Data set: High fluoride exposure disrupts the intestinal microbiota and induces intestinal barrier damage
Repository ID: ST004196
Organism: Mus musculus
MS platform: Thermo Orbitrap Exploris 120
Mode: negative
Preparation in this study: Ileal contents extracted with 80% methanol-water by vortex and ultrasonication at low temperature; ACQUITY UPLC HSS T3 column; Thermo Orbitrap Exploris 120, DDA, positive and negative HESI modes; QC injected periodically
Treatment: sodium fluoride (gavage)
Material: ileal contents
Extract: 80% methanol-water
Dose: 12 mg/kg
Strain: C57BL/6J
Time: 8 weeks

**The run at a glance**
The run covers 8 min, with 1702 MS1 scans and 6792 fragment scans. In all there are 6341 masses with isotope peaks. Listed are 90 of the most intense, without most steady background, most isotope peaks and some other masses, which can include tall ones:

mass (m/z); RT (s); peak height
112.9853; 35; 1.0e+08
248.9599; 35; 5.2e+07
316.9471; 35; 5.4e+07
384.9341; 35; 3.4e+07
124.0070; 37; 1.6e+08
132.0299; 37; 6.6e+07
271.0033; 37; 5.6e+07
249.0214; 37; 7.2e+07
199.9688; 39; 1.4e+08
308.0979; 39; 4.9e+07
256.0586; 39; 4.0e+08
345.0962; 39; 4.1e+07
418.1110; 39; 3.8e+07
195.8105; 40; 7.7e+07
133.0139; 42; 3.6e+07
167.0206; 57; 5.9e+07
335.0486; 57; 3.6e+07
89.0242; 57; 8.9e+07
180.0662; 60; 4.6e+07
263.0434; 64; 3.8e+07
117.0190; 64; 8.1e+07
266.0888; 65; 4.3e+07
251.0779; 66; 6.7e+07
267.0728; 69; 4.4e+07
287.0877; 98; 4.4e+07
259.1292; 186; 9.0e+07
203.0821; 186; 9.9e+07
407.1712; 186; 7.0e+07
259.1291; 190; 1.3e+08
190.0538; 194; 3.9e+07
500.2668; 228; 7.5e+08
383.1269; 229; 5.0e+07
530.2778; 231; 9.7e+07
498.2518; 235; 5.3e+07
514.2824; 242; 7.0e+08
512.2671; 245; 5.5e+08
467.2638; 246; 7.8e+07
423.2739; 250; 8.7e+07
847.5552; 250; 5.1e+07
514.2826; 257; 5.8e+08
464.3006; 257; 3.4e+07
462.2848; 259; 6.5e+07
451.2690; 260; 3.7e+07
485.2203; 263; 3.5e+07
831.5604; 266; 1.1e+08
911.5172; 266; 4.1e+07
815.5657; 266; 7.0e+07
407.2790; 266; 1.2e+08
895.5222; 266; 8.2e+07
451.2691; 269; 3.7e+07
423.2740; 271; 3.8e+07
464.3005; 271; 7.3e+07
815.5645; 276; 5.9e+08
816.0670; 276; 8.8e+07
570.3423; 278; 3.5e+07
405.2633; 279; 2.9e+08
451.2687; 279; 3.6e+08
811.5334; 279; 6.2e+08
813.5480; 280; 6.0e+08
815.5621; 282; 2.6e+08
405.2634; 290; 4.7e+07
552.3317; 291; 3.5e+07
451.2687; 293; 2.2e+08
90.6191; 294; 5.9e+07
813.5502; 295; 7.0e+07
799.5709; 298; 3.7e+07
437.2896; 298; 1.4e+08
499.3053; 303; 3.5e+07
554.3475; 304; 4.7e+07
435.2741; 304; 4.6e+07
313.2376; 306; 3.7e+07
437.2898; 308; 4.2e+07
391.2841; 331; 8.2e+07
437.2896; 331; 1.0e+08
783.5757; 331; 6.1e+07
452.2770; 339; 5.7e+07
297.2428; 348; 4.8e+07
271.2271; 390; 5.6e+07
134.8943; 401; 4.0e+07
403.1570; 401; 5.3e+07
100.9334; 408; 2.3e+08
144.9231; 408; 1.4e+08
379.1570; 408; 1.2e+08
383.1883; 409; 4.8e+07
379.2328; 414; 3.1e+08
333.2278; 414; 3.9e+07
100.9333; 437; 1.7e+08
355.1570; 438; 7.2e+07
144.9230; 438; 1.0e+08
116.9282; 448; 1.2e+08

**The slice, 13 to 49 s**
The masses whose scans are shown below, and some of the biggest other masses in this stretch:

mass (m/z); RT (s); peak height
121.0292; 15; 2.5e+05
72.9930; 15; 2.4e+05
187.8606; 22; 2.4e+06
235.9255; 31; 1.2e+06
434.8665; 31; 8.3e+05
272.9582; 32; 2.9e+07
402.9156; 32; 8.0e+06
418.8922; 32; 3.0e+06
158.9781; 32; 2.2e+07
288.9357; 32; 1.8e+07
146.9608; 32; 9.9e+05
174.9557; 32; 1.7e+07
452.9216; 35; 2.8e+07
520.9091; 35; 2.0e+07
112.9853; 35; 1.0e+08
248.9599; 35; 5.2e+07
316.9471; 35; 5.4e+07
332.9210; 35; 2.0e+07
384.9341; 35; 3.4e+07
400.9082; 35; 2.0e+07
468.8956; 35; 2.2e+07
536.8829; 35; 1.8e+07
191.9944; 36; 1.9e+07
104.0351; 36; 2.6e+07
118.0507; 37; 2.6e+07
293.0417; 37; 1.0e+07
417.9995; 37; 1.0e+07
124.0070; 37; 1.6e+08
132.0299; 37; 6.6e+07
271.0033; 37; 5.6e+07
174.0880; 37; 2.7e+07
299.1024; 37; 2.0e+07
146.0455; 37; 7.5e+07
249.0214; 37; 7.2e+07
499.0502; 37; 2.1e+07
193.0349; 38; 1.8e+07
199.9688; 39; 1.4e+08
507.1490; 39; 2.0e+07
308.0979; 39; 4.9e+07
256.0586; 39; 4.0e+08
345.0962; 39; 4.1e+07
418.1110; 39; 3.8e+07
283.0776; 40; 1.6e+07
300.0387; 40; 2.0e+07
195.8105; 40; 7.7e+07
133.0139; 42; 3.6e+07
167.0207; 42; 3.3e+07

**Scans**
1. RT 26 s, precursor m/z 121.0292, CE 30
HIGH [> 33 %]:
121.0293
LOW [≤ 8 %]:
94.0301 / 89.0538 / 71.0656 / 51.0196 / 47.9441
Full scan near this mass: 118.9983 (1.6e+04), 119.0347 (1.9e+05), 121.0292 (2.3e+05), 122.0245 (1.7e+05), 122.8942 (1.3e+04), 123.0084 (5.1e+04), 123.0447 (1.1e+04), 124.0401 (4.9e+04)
Ion formula probably C7H5O2-.

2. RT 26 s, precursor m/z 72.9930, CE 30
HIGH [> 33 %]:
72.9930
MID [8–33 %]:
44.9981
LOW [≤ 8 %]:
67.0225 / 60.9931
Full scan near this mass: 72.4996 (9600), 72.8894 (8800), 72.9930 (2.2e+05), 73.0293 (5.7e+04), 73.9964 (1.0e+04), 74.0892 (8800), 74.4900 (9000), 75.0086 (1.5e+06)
C2HO3-; most likely C2H2O3 as [M-H]-. No structure assigned. Estimated probability 0.71.
Chance of each structure for C2H2O3 [M-H]-:
- glyoxylate, O=CC(=O)O 41%
- dioxetan-3-one, O=C1COO1 4%
- not listed 55%
Peaks:
- m/z 72.9930 C2HO3- precursor
- m/z 44.9981 CHO2- (CO lost)

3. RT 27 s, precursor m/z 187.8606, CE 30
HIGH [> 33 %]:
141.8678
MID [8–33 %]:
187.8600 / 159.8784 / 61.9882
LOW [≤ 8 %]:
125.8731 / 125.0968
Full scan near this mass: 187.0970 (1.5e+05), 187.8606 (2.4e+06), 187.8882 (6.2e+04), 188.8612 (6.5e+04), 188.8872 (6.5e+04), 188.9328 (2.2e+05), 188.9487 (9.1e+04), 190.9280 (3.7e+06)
Reads as inorganic or metal-containing ion. Estimated probability 0.80.

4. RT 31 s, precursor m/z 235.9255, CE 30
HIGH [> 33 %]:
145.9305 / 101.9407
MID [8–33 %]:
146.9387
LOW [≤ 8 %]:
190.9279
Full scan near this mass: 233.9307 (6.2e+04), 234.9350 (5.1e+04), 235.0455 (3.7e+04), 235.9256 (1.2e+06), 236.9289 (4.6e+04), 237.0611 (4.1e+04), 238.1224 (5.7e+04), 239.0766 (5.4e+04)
Reads as inorganic or metal-containing ion. Estimated probability 0.80.

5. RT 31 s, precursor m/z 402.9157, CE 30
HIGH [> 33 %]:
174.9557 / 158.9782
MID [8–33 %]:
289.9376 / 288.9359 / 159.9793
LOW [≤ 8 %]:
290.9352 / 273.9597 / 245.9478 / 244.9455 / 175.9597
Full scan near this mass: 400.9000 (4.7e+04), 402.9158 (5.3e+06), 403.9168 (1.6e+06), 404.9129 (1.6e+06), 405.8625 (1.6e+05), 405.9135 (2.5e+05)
Reads as inorganic or metal-containing ion. Estimated probability 0.80.

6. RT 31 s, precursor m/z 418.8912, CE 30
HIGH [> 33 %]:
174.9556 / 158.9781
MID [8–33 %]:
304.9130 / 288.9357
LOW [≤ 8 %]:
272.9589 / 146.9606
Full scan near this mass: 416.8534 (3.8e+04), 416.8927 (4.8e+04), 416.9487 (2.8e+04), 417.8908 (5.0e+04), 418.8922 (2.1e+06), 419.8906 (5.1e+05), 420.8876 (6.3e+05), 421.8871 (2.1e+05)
Reads as inorganic or metal-containing ion. Estimated probability 0.80.

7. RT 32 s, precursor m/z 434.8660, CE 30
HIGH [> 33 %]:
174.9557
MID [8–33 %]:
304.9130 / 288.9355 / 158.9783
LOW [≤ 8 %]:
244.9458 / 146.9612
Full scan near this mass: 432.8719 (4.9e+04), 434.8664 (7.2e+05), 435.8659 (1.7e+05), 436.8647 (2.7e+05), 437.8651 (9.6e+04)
Reads as inorganic or metal-containing ion. Estimated probability 0.65.

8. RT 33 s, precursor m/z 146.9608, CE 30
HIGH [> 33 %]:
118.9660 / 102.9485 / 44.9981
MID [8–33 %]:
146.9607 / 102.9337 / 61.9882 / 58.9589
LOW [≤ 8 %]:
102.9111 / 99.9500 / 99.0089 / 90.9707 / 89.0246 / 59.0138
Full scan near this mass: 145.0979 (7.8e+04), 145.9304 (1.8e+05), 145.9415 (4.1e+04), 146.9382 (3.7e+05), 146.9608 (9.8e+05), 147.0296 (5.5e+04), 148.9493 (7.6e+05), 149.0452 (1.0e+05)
Reads as inorganic or metal-containing ion. Estimated probability 0.80.

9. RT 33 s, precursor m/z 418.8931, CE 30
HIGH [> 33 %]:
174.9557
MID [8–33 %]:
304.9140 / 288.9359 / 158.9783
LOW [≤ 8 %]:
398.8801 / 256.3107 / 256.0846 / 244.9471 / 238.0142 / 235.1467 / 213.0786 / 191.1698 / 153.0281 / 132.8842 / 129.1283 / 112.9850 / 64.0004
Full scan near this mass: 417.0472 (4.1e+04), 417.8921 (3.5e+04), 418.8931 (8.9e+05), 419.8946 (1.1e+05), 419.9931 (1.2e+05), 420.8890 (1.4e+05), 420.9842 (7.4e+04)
Reads as inorganic or metal-containing ion. Estimated probability 0.80.

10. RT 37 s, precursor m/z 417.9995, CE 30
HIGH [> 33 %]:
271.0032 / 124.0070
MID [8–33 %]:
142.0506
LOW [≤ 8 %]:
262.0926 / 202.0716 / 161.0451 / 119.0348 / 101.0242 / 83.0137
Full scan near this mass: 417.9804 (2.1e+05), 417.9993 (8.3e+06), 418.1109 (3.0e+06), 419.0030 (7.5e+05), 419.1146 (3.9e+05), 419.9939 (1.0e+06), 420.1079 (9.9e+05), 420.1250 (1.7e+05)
Unknown.

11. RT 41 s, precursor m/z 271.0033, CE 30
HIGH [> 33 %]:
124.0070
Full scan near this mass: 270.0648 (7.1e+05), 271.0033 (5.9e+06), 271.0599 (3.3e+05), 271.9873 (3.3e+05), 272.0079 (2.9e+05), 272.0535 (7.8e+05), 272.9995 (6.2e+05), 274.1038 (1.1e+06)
Ion formula probably C4H12N2NaO6S2-. This ion alone may not settle the call. Estimated probability 0.87.
Peaks:
- m/z 124.0070 C2H6NO3S-

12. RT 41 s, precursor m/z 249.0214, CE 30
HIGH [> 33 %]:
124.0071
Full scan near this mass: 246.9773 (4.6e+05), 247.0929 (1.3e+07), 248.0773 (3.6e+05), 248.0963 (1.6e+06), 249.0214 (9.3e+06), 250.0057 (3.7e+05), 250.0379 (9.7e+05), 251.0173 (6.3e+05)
Ion formula probably C4H13N2O6S2-. Estimated probability 0.89.
Peaks:
- m/z 124.0071 C2H6NO3S-

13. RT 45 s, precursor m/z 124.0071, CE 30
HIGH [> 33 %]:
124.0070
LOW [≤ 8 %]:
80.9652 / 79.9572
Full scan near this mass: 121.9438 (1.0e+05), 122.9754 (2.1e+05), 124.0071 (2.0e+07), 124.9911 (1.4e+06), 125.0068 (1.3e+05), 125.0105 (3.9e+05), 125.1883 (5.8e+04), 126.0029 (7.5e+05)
Taurine, NCCS(=O)(=O)O; C2H7NO3S, [M-H]-. No standard was run. Estimated probability 0.97. Likely class: Organic sulfonic acids and derivatives.
Chance of each structure for C2H7NO3S [M-H]-:
- Taurine, NCCS(=O)(=O)O 97%
- not listed 3%
Peaks:
- m/z 124.0070 C2H6NO3S- precursor
- m/z 80.9652 HO3S- (C2H5N lost)

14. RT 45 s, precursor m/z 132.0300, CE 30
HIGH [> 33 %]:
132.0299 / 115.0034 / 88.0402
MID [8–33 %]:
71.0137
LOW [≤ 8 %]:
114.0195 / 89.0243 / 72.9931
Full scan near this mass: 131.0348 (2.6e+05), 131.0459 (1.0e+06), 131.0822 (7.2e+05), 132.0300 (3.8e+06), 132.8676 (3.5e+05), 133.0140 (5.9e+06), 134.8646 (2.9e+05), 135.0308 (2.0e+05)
The ion is C4H6NO4-. Estimated probability 1.00. Likely class: Carboxylic acids and derivatives.
Peaks:
- m/z 132.0299 C4H6NO4- precursor
- m/z 115.0034 C4H3O4- (NH3 lost)
- m/z 114.0195 C4H4NO3- (H2O lost)
- m/z 88.0402 C3H6NO2- (CO2 lost)
- m/z 72.9931 C2HO3- (C2H5NO lost)
- m/z 71.0137 C3H3O2- (CH3NO2 lost)

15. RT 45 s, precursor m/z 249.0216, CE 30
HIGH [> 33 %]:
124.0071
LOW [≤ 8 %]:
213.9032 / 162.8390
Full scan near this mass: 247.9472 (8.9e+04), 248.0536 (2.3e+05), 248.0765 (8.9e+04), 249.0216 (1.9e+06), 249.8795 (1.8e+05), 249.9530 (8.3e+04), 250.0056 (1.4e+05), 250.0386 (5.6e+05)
Elutes with scan 13, and together they fit one molecule, C2H7NO3S, as [M-H]- there and [2M-H]- here. The ion is then C4H13N2O6S2-.
Peaks:
- m/z 124.0071 C2H6NO3S-

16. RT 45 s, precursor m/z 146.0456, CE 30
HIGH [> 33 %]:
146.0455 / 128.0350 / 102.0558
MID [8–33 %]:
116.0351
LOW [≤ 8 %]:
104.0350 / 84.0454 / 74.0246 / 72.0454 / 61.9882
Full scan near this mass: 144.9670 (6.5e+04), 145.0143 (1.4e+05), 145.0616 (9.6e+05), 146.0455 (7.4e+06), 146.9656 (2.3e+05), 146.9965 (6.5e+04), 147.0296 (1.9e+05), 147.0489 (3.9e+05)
The ion is C5H8NO4-. Estimated probability 1.00. Likely class: Carboxylic acids and derivatives.
Peaks:
- m/z 146.0455 C5H8NO4- precursor
- m/z 128.0350 C5H6NO3- (H2O lost)
- m/z 116.0351 C4H6NO3- (CH2O lost)
- m/z 102.0558 C4H8NO2- (CO2 lost)
- m/z 84.0454 C4H6NO- (CH2O3 lost)
- m/z 74.0246 C2H4NO2- (C3H4O2 lost)

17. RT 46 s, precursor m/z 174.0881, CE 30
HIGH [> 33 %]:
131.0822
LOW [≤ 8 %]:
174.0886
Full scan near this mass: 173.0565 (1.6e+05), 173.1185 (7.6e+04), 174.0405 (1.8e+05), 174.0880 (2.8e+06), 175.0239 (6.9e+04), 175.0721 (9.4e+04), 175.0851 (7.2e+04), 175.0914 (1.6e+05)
C6H12N3O3-; most likely C6H13N3O3 as [M-H]-. No structure assigned. Estimated probability 0.92. Likely class: Carboxylic acids and derivatives. A better scan would help confirm this.
Chance of each structure for C6H13N3O3 [M-H]-:
- Citrulline, NC(=O)NCCCC(N)C(=O)O 32%
- 5-amino-2-(carbamoylamino)pentanoic acid, NCCCC(NC(N)=O)C(=O)O 4%
- not listed 64%
Peaks:
- m/z 174.0886 C6H12N3O3- precursor
- m/z 131.0822 C5H11N2O2- (HNCO lost)

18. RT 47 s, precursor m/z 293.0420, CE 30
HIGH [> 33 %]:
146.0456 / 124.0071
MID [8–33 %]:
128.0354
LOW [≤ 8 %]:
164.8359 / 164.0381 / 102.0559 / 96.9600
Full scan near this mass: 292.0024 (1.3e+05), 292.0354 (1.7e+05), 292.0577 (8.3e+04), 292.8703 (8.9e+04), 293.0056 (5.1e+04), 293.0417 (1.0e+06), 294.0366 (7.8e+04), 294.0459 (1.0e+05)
Unknown.

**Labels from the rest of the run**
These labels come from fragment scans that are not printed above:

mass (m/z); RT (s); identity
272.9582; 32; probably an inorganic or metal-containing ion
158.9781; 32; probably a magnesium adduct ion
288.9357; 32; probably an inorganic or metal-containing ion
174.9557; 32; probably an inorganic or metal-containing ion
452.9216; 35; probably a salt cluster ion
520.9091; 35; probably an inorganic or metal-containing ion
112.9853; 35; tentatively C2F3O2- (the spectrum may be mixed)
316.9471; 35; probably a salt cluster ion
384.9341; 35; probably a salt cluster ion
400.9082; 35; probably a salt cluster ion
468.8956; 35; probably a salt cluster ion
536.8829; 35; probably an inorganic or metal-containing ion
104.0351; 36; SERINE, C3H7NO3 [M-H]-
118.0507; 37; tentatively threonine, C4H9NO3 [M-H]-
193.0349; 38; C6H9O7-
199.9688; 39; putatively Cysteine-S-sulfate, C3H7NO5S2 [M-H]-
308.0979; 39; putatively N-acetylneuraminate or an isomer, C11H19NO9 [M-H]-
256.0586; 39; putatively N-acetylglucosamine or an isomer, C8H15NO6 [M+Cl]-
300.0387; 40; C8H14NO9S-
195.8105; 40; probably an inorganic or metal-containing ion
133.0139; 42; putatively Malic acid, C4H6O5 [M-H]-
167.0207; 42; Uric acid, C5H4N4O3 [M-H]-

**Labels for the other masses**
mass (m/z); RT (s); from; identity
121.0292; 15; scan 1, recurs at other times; tentatively C7H5O2- (perhaps background, or a peak's tail)
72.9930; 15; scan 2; probably C2H2O3 [M-H]-
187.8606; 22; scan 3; probably an inorganic or metal-containing ion
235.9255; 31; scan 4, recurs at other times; probably an inorganic or metal-containing ion (perhaps background, or a peak's tail)
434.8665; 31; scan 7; probably an inorganic or metal-containing ion
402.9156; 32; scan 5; probably an inorganic or metal-containing ion
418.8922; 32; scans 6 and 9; probably an inorganic or metal-containing ion
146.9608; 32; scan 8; probably an inorganic or metal-containing ion
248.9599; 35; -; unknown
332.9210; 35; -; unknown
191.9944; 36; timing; probably [M-H+HCOONa]- of the molecule that gives 124.0070 (Taurine)
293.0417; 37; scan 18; unknown
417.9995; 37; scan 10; unknown
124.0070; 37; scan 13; Taurine, C2H7NO3S [M-H]-
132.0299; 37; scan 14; C4H6NO4-
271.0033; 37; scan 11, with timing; probably [2M+Na-2H]- of the molecule that gives 124.0070 (Taurine)
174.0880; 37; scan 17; probably C6H13N3O3 [M-H]-
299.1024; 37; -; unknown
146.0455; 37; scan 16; C5H8NO4-
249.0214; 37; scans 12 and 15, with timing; probably [2M-H]- of the molecule that gives 124.0070 (Taurine)
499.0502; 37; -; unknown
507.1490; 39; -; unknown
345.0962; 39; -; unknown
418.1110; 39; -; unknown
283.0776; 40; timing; probably [M+NO3]- of the molecule that gives 256.0586 (putatively N-acetylglucosamine or an isomer)

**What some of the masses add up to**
- At 37 s, 4 masses probably come from one molecule, Taurine (C2H7NO3S): 124.0070 [M-H]-, 191.9944 [M-H+HCOONa]-, 249.0214 [2M-H]- and 271.0033 [2M+Na-2H]-.
- At 39 s, 2 masses probably come from one molecule, putatively N-acetylglucosamine or an isomer (C8H15NO6): 256.0586 [M+Cl]- and 283.0776 [M+NO3]-.